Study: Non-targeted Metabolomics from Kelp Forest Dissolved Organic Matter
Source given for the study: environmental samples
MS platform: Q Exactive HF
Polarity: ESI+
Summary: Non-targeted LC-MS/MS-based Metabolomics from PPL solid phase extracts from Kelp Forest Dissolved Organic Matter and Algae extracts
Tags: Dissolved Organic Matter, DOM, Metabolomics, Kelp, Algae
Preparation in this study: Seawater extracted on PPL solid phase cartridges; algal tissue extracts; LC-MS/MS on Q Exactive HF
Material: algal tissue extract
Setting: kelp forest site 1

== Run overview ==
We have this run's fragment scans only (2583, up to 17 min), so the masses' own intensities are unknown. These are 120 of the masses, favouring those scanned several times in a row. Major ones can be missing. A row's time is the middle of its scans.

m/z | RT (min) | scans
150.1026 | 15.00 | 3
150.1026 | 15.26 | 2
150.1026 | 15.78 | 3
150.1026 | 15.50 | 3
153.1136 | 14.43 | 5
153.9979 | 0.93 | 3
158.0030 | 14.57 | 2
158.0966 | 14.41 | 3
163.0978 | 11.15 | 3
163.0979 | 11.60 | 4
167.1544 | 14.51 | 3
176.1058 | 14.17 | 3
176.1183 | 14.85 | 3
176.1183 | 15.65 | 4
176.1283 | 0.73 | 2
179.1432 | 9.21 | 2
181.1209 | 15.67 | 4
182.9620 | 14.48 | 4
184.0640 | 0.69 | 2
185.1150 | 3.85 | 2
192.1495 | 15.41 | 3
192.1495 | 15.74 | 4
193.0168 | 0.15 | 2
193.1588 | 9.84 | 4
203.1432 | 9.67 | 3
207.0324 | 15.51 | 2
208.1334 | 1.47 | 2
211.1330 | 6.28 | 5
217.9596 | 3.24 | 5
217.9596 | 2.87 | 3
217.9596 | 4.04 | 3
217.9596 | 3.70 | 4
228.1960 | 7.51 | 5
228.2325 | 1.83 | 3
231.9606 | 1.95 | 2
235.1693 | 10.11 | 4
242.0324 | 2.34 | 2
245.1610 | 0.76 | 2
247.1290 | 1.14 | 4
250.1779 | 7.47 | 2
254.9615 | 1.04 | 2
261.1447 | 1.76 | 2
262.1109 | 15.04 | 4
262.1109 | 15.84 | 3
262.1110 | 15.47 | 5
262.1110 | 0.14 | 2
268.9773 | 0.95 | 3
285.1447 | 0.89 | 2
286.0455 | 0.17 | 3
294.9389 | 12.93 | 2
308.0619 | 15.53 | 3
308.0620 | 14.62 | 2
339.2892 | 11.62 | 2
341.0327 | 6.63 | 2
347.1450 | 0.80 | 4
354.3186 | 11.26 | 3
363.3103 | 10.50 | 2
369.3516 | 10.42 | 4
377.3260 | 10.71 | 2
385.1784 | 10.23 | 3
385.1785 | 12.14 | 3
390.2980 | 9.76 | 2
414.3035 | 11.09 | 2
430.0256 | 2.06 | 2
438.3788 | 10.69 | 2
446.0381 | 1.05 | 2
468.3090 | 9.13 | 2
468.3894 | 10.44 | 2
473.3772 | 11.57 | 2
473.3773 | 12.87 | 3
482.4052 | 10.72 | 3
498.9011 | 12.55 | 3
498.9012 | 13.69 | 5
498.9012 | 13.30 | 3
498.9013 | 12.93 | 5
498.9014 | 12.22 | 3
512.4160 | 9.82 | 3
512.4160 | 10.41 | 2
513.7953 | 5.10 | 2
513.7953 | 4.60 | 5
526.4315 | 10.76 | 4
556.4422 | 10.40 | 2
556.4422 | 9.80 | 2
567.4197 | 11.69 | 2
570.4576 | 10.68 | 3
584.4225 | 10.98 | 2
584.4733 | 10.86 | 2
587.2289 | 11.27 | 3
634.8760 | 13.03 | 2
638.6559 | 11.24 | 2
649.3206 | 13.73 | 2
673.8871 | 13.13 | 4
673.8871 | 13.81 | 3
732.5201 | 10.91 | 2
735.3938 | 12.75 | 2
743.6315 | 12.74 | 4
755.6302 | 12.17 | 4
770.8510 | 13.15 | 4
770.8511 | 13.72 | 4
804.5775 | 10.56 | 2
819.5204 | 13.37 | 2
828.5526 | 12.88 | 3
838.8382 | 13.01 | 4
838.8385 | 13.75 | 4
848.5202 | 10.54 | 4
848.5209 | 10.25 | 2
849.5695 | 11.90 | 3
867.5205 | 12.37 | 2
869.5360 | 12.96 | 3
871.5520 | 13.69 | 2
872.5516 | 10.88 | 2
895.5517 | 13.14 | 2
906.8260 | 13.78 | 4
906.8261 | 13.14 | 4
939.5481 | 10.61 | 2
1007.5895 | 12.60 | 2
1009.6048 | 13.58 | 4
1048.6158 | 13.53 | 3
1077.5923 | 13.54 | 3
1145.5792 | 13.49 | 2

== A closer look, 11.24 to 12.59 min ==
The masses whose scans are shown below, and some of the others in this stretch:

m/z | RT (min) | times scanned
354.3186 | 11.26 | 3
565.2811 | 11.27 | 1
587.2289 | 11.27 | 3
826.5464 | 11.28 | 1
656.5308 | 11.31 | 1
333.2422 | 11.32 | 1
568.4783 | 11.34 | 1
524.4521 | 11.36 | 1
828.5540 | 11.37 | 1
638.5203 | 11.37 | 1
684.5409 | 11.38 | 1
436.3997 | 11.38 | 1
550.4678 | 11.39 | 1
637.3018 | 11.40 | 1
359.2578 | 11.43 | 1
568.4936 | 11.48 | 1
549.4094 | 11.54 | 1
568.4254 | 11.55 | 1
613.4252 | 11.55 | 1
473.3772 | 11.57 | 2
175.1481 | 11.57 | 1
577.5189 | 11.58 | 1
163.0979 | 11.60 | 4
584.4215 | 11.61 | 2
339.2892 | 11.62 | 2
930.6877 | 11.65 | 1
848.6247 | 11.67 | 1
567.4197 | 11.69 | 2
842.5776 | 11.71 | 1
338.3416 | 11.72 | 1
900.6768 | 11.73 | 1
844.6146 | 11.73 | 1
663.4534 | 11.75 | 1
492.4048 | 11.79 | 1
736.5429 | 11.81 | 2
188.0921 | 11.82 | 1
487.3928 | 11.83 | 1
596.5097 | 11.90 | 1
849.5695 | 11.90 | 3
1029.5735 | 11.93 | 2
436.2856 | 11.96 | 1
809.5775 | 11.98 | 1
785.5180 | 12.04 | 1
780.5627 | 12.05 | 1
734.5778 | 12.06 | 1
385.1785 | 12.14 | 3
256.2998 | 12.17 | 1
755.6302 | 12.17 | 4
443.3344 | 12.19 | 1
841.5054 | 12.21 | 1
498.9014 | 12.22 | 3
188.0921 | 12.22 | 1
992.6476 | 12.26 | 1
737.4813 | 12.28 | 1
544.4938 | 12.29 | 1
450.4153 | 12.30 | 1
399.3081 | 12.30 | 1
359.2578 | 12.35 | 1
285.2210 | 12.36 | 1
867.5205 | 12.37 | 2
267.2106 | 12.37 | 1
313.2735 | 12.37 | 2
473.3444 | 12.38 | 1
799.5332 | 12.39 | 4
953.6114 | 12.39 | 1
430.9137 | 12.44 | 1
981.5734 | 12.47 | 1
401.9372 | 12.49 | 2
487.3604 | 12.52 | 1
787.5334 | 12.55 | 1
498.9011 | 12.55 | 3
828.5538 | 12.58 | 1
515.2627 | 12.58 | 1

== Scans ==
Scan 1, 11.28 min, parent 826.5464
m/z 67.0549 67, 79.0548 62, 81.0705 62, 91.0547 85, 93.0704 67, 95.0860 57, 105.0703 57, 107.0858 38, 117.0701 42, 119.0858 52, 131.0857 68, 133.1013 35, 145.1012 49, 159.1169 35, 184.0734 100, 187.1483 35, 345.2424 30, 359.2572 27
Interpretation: By mass alone: 159.1169 C12H15+, 145.1012 C11H13+, 133.1013 C10H13+, 131.0857 C10H11+, 119.0858 C9H11+, 117.0701 C9H9+, 107.0858 C8H11+, 105.0703 C8H9+, 95.0860 C7H11+, 93.0704 C7H9+, 91.0547 C7H7+, 81.0705 C6H9+, 79.0548 C6H7+, 67.0549 C5H7+. Often a marker: 91.0547 (benzyl or tropylium); isomers are possible.

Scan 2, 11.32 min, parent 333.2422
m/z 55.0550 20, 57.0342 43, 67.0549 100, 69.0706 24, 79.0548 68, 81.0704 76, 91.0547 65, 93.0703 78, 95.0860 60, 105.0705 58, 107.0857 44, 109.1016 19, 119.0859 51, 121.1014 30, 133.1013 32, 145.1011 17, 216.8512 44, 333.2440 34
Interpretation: Composition C21H33O3+; not identified further.
Peak assignments:
  333.2440: precursor
  145.1011: C11H13+
  133.1013: C10H13+
  121.1014: C9H13+
  119.0859: C9H11+
  109.1016: C8H13+
  107.0857: C8H11+
  105.0705: C8H9+
  95.0860: C7H11+
  93.0703: C7H9+
  91.0547: C7H7+
  81.0704: C6H9+
  79.0548: C6H7+
  69.0706: C5H9+
  67.0549: C5H7+
  57.0342: C3H5O+
  55.0550: C4H7+

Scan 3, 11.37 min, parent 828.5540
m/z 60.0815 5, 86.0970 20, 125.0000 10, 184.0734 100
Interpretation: Fragments are those of a phosphatidylcholine. Mass fits PC 40:9, C48H78NO8P, as [M+H]+.
Peak assignments:
  184.0734: C5H15NO4P+
  125.0000: C2H6O4P+
  86.0970: C5H12N+
  60.0815: C3H10N+

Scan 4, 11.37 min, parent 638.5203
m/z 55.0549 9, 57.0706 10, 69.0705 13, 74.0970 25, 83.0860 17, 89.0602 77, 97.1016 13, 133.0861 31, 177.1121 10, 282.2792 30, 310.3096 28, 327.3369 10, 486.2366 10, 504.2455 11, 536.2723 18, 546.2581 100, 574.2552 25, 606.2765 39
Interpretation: Tentative composition C34H72NO9+.

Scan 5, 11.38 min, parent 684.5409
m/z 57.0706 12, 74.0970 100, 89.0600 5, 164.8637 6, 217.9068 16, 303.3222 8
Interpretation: Tentative composition C36H76NO10+. What was isolated is the M+2 isotope of that ion.

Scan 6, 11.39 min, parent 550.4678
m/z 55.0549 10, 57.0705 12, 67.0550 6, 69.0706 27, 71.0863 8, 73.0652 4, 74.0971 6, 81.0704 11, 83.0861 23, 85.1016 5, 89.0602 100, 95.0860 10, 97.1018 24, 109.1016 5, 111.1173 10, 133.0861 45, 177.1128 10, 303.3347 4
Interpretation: [M+NH4]+ of C30H60O7; a weak lead is CCCCCCCCC=CCCCCCCCCOCCOCCOCCOCCOCCOCCO or something close to it. Class: Organooxygen compounds.
Peak assignments:
  111.1173: C8H15+
  109.1016: C8H13+
  97.1018: C7H13+
  95.0860: C7H11+
  85.1016: C6H13+
  83.0861: C6H11+
  81.0704: C6H9+
  71.0863: C5H11+
  69.0706: C5H9+
  67.0550: C5H7+
  57.0705: C4H9+
  55.0549: C4H7+

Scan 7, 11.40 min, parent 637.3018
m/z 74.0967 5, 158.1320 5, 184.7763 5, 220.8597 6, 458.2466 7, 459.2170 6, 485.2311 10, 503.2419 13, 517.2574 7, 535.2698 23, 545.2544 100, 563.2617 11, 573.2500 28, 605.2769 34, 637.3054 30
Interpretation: Ion C37H41N4O6+, likely [M+H]+ of C37H40N4O6; structure open. Class: Tetrapyrroles and derivatives.
Peak assignments:
  637.3054: precursor
  605.2769: C36H37N4O5+ (loss of CH4O)
  573.2500: C35H33N4O4+
  545.2544: C31H35N3O6+•
  535.2698: C30H37N3O6+•
  503.2419: C29H33N3O5+•
  485.2311: C29H31N3O4+•
  74.0967: C4H12N+
Candidates for C37H40N4O6 [M+H]+, with the chance of each:
  C=Cc1c(C)c2cc3nc(c(CC(=O)OC)c4nc(cc5[nH]c(cc1[nH]2)c(C)c5CC)C(C)=C4C(=O)OC)C(=CCC(=O)OC)C3C: 0.26
  C=Cc1c(C)c2cc3nc(c(CCC(=O)OC)c4nc(cc5[nH]c(cc1[nH]2)c(C)c5CC)C(C)=C4C(=O)OC)C(CCC(=O)O)=C3C: 0.03
  none of these: 0.71

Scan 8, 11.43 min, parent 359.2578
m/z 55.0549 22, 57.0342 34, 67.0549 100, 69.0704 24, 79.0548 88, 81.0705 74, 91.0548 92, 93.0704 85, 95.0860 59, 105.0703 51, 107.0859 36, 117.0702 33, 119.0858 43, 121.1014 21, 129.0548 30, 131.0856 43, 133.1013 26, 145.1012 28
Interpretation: Composition C23H35O3+; not identified further.
Peak assignments:
  145.1012: C11H13+
  133.1013: C10H13+
  131.0856: C10H11+
  129.0548: C6H9O3+
  121.1014: C9H13+
  119.0858: C9H11+
  117.0702: C9H9+
  107.0859: C8H11+
  105.0703: C8H9+
  95.0860: C7H11+
  93.0704: C7H9+
  91.0548: C7H7+
  81.0705: C6H9+
  79.0548: C6H7+
  69.0704: C5H9+
  67.0549: C5H7+
  57.0342: C3H5O+
  55.0549: C4H7+

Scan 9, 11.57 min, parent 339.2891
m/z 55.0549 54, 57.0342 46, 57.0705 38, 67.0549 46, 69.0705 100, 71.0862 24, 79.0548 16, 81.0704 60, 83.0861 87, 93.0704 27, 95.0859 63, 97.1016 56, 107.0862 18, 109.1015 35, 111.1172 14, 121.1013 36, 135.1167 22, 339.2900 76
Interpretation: Composition C21H39O3+; not identified further. Class: Glycerolipids.
Peak assignments:
  339.2900: precursor
  135.1167: C10H15+
  121.1013: C9H13+
  111.1172: C8H15+
  109.1015: C8H13+
  107.0862: C8H11+
  97.1016: C7H13+
  95.0859: C7H11+
  93.0704: C7H9+
  83.0861: C6H11+
  81.0704: C6H9+
  79.0548: C6H7+
  71.0862: C5H11+
  69.0705: C5H9+
  67.0549: C5H7+
  57.0705: C4H9+
  57.0342: C3H5O+
  55.0549: C4H7+

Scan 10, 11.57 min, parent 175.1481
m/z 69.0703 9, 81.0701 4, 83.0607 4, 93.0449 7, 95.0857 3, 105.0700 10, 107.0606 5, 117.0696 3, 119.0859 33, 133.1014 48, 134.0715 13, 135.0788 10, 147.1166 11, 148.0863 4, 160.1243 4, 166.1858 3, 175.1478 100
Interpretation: Composition C13H19+; not identified further.
Peak assignments:
  175.1478: precursor
  147.1166: C11H15+ (loss of C2H4)
  133.1014: C10H13+ (loss of C3H6)
  119.0859: C9H11+ (loss of C4H8)
  117.0696: C9H9+ (loss of C4H10)
  105.0700: C8H9+ (loss of C5H10)
  95.0857: C7H11+ (loss of C6H8)
  81.0701: C6H9+ (loss of C7H10)
  69.0703: C5H9+
Candidates for C13H20O [M+H-H2O]+, with the chance of each:
  2,5,5-trimethyl-1,3,6,7-tetrahydronaphthalen-2-ol, CC1(O)CC=C2C(=CCCC2(C)C)C1: 0.12
  CC1=CC2=CC(O)CC(C)(C)C2CC1 (in silico): 0.03
  none of these: 0.85

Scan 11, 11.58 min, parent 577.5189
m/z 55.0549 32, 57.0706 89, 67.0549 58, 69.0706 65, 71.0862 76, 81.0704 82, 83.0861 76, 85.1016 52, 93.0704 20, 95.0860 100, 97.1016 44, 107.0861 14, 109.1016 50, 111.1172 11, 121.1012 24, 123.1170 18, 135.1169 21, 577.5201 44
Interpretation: Composition C37H69O4+; not identified further. Class: Glycerolipids.
Peak assignments:
  577.5201: precursor
  135.1169: C10H15+
  123.1170: C9H15+
  121.1012: C9H13+
  111.1172: C8H15+
  109.1016: C8H13+
  107.0861: C8H11+
  97.1016: C7H13+
  95.0860: C7H11+
  93.0704: C7H9+
  85.1016: C6H13+
  83.0861: C6H11+
  81.0704: C6H9+
  71.0862: C5H11+
  69.0706: C5H9+
  67.0549: C5H7+
  57.0706: C4H9+
  55.0549: C4H7+

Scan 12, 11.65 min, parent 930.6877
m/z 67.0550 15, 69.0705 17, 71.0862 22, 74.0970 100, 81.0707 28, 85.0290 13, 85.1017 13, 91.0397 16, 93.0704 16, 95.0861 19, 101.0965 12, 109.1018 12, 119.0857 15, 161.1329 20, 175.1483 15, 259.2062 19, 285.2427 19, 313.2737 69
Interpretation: By mass alone: 161.1329 C12H17+, 119.0857 C9H11+, 109.1018 C8H13+, 101.0965 C6H13O+, 95.0861 C7H11+, 93.0704 C7H9+, 91.0397 C3H7O3+, 85.1017 C6H13+, 85.0290 C4H5O2+, 74.0970 C4H12N+, 71.0862 C5H11+, 69.0705 C5H9+.

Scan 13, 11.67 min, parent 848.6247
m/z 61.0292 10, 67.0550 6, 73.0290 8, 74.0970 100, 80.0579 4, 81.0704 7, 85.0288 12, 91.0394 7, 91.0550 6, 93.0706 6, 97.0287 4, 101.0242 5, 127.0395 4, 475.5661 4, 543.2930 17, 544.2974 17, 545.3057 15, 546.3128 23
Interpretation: By mass alone: 93.0706 C7H9+, 91.0550 C7H7+, 91.0394 C3H7O3+, 85.0288 C4H5O2+, 81.0704 C6H9+, 74.0970 C4H12N+, 73.0290 C3H5O2+.

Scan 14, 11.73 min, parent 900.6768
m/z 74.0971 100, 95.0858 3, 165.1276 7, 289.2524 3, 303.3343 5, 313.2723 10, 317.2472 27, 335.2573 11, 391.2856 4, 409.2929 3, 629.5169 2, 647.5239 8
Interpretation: By mass alone: 165.1276 C11H17O+, 74.0971 C4H12N+.

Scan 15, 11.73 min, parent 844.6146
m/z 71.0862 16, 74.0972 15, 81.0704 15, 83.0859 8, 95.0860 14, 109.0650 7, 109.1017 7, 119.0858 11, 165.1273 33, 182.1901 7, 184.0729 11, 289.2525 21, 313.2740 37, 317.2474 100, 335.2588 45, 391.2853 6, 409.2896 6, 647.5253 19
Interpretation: By mass alone: 119.0858 C9H11+, 109.1017 C8H13+, 109.0650 C7H9O+, 95.0860 C7H11+, 83.0859 C6H11+, 81.0704 C6H9+, 71.0862 C5H11+.

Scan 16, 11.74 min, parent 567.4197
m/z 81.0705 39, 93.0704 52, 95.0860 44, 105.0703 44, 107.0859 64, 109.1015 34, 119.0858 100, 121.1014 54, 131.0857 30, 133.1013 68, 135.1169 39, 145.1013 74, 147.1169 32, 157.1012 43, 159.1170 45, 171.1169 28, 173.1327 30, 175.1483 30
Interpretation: Composition C40H55O2+; not identified further. Class: Prenol lipids.
Peak assignments:
  175.1483: C13H19+
  173.1327: C13H17+
  171.1169: C13H15+
  159.1170: C12H15+
  157.1012: C12H13+
  147.1169: C11H15+
  145.1013: C11H13+
  135.1169: C10H15+
  133.1013: C10H13+
  131.0857: C10H11+
  121.1014: C9H13+
  119.0858: C9H11+
  109.1015: C8H13+
  107.0859: C8H11+
  105.0703: C8H9+
  95.0860: C7H11+
  93.0704: C7H9+
  81.0705: C6H9+

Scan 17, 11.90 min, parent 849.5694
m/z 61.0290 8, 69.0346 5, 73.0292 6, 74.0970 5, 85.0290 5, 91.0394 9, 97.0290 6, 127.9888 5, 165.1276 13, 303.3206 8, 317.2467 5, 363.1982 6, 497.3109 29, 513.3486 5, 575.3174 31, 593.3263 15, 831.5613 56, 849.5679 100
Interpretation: Neutral losses: H2O to 831.5613. By mass alone: 165.1276 C11H17O+, 97.0290 C5H5O2+, 91.0394 C3H7O3+, 85.0290 C4H5O2+, 74.0970 C4H12N+, 61.0290 C2H5O2+.

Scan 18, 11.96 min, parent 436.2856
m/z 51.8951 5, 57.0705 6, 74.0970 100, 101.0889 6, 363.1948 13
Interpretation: Formula candidates: C28H38NO3+, score 0.23. By mass alone: 74.0970 C4H12N+, 57.0705 C4H9+.

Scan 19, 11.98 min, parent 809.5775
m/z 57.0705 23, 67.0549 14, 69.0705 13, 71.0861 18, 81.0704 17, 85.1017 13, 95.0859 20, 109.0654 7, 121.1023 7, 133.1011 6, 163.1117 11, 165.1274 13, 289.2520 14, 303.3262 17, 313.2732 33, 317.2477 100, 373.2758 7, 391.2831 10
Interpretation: By mass alone: 109.0654 C7H9O+, 95.0859 C7H11+, 85.1017 C6H13+, 81.0704 C6H9+, 71.0861 C5H11+, 69.0705 C5H9+, 57.0705 C4H9+.

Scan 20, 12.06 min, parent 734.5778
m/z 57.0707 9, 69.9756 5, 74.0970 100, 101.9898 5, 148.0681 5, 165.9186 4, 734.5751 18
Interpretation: Formula candidates: C40H80NO10+, score 0.28. By mass alone: 74.0970 C4H12N+.

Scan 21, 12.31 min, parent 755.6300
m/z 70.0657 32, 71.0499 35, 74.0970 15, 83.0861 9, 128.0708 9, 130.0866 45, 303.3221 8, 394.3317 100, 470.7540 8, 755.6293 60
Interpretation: Formula candidates: C47H83N2O5+, score 0.35. By mass alone: 130.0866 C6H12NO2+, 128.0708 C6H10NO2+, 83.0861 C6H11+, 74.0970 C4H12N+, 71.0499 C4H7O+, 70.0657 C4H8N+. Often a marker: 70.0657 (proline immonium); isomers are possible.

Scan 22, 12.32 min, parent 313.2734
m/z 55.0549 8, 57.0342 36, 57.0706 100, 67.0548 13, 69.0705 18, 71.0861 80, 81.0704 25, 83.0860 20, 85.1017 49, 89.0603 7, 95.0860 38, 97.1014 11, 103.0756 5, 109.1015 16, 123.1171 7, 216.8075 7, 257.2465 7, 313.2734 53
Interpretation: Composition C19H37O3+; not identified further. Class: Glycerolipids.
Peak assignments:
  313.2734: precursor
  123.1171: C9H15+
  109.1015: C8H13+
  103.0756: C5H11O2+
  97.1014: C7H13+
  95.0860: C7H11+
  85.1017: C6H13+
  83.0860: C6H11+
  81.0704: C6H9+
  71.0861: C5H11+
  69.0705: C5H9+
  67.0548: C5H7+
  57.0706: C4H9+
  57.0342: C3H5O+
  55.0549: C4H7+

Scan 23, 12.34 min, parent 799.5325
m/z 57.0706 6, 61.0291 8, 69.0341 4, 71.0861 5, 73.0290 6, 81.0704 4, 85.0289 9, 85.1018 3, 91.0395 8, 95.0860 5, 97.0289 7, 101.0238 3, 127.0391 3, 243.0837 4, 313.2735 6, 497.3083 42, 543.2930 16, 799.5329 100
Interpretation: Ion C45H76NaO10+, likely [M+Na]+ of C45H76O10; structure open.
Peak assignments:
  799.5329: precursor
  543.2930: C29H44NaO8+
  243.0837: C9H16NaO6+
  127.0391: C6H7O3+
  101.0238: C4H5O3+
  97.0289: C5H5O2+
  95.0860: C7H11+
  91.0395: C3H7O3+
  85.1018: C6H13+
  85.0289: C4H5O2+
  81.0704: C6H9+
  73.0290: C3H5O2+
  71.0861: C5H11+
  69.0341: C4H5O+
  61.0291: C2H5O2+
  57.0706: C4H9+

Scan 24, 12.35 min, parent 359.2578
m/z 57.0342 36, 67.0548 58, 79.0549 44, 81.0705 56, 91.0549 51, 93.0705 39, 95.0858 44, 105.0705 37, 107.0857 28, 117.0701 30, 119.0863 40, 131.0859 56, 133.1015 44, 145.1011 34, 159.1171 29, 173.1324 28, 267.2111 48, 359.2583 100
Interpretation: Composition C23H35O3+; not identified further.
Peak assignments:
  359.2583: precursor
  267.2111: C20H27+ (loss of C3H8O3)
  173.1324: C13H17+
  159.1171: C12H15+
  145.1011: C11H13+
  133.1015: C10H13+
  131.0859: C10H11+
  119.0863: C9H11+
  117.0701: C9H9+
  107.0857: C8H11+
  105.0705: C8H9+
  95.0858: C7H11+
  93.0705: C7H9+
  91.0549: C7H7+
  81.0705: C6H9+
  79.0549: C6H7+
  67.0548: C5H7+
  57.0342: C3H5O+

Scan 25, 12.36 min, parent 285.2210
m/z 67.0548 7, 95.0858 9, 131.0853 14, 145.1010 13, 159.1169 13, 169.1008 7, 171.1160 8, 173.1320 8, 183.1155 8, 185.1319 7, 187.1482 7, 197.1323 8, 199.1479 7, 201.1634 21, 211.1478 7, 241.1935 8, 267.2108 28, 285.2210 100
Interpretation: Tentatively the lipid FA 20:5 (C20H30O2, [M+H-H2O]+).
Peak assignments:
  285.2210: precursor
  267.2108: C20H27+ (loss of H2O)
  199.1479: C15H19+ (loss of C5H10O)
  197.1323: C15H17+ (loss of C5H12O)
  187.1482: C14H19+ (loss of C6H10O)
  169.1008: C13H13+
  159.1169: C12H15+
  145.1010: C11H13+
  131.0853: C10H11+
  95.0858: C7H11+
  67.0548: C5H7+

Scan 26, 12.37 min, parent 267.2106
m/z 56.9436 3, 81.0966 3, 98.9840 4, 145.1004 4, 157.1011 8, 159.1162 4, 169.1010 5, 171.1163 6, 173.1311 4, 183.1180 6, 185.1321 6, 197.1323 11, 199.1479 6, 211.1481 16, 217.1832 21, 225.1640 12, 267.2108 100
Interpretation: Elutes with scan 25, and the two masses fit one molecule, C20H30O2, as [M+H-H2O]+ there and [M+H-2H2O]+ here. The ion is then C20H27+.
Peak assignments:
  267.2108: precursor
  225.1640: C17H21+ (loss of C3H6)
  211.1481: C16H19+ (loss of C4H8)
  199.1479: C15H19+ (loss of C5H8)
  197.1323: C15H17+ (loss of C5H10)
  185.1321: C14H17+ (loss of C6H10)
  183.1180: C14H15+ (loss of C6H12)
  169.1010: C13H13+ (loss of C7H14)
  157.1011: C12H13+

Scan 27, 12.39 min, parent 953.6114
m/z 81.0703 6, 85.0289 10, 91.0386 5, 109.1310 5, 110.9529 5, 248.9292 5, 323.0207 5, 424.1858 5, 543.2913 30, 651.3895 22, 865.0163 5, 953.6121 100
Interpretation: By mass alone: 85.0289 C4H5O2+, 81.0703 C6H9+.

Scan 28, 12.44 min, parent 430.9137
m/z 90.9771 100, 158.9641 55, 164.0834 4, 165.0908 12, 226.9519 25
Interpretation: Reads as salt cluster ion.

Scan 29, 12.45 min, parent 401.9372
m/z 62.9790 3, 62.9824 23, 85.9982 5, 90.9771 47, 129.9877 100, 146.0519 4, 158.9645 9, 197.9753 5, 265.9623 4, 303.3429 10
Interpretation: Reads as inorganic or metal-containing ion.

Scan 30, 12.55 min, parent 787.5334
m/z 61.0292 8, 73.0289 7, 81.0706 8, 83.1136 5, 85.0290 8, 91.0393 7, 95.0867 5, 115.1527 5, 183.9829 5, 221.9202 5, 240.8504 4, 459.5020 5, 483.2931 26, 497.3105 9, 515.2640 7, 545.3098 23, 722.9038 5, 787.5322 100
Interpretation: Tentative composition C44H76NaO10+.
Peak assignments:
  787.5322: precursor
  545.3098: C29H46NaO8+
  515.2640: C27H40NaO8+
  497.3105: C25H46NaO8+
  483.2931: C24H44NaO8+
  95.0867: C7H11+
  91.0393: C3H7O3+
  85.0290: C4H5O2+
  81.0706: C6H9+
  73.0289: C3H5O2+
  61.0292: C2H5O2+

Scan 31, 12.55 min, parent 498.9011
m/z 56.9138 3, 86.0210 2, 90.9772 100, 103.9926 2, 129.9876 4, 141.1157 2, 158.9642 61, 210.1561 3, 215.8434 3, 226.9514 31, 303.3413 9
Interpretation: Reads as salt cluster ion.

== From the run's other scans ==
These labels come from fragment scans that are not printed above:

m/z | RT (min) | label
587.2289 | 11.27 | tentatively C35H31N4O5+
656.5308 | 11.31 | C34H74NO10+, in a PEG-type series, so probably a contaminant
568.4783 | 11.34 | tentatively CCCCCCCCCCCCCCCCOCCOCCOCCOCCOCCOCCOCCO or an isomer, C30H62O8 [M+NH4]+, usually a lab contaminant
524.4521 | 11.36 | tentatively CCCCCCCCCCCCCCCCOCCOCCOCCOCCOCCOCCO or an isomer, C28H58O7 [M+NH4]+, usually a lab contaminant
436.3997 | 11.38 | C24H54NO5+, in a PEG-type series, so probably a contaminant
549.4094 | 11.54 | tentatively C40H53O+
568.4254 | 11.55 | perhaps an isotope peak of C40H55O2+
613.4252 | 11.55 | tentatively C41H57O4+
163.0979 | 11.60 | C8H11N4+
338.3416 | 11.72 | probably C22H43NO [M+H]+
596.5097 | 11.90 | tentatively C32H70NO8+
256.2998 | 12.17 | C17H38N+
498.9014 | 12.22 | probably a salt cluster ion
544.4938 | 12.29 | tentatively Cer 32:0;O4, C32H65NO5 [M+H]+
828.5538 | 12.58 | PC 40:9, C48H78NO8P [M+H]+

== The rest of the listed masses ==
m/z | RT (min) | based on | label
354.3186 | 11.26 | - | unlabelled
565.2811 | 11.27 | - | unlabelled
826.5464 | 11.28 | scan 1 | unlabelled
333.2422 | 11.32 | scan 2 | C21H33O3+
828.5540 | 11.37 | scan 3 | PC 40:9, C48H78NO8P [M+H]+
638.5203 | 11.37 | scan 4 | tentatively C34H72NO9+
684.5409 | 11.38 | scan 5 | perhaps an isotope peak of C36H76NO10+
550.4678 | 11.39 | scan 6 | tentatively CCCCCCCCC=CCCCCCCCCOCCOCCOCCOCCOCCOCCO or an isomer, C30H60O7 [M+NH4]+, usually a lab contaminant
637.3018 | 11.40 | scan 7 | probably C37H40N4O6 [M+H]+
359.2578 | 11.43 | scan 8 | C23H35O3+
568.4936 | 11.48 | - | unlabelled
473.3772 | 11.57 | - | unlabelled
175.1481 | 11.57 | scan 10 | C13H19+
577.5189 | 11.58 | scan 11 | C37H69O4+
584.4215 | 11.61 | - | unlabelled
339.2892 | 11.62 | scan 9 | C21H39O3+
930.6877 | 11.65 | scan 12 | unlabelled
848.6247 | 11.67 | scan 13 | unlabelled
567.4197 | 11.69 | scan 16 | C40H55O2+
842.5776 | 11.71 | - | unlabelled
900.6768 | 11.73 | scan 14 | unlabelled
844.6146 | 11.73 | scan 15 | unlabelled
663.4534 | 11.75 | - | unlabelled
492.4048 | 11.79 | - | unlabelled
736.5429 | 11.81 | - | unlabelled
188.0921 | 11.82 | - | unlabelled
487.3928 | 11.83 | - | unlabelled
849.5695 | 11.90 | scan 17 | unlabelled
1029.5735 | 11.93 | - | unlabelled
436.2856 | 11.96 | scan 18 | unlabelled
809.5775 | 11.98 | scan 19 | unlabelled
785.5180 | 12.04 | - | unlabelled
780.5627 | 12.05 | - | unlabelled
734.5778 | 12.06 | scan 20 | unlabelled
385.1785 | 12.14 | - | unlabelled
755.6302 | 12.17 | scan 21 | unlabelled
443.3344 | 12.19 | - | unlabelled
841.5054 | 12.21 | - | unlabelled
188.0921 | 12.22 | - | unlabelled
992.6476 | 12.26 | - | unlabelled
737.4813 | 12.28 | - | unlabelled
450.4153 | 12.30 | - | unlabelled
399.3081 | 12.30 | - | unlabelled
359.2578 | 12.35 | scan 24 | C23H35O3+
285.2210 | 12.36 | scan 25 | tentatively FA 20:5, C20H30O2 [M+H-H2O]+
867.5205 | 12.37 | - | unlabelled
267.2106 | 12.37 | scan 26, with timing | probably [M+H-2H2O]+ of the molecule that gives 285.2210 (tentatively FA 20:5)
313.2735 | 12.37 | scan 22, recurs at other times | C19H37O3+ (perhaps background, or a peak's tail)
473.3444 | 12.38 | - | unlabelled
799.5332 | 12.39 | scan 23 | probably C45H76O10 [M+Na]+
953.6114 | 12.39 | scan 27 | unlabelled
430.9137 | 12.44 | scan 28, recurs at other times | probably a salt cluster ion (perhaps background, or a peak's tail)
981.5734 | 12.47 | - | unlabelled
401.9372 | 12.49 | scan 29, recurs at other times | probably an inorganic or metal-containing ion (perhaps background, or a peak's tail)
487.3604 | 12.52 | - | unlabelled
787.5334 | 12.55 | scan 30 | tentatively C44H76NaO10+
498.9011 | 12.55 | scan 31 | probably a salt cluster ion
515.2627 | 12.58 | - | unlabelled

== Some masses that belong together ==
- At 12.36 min, 2 masses probably come from one molecule, tentatively FA 20:5 (C20H30O2): 285.2210 [M+H-H2O]+ and 267.2106 [M+H-2H2O]+.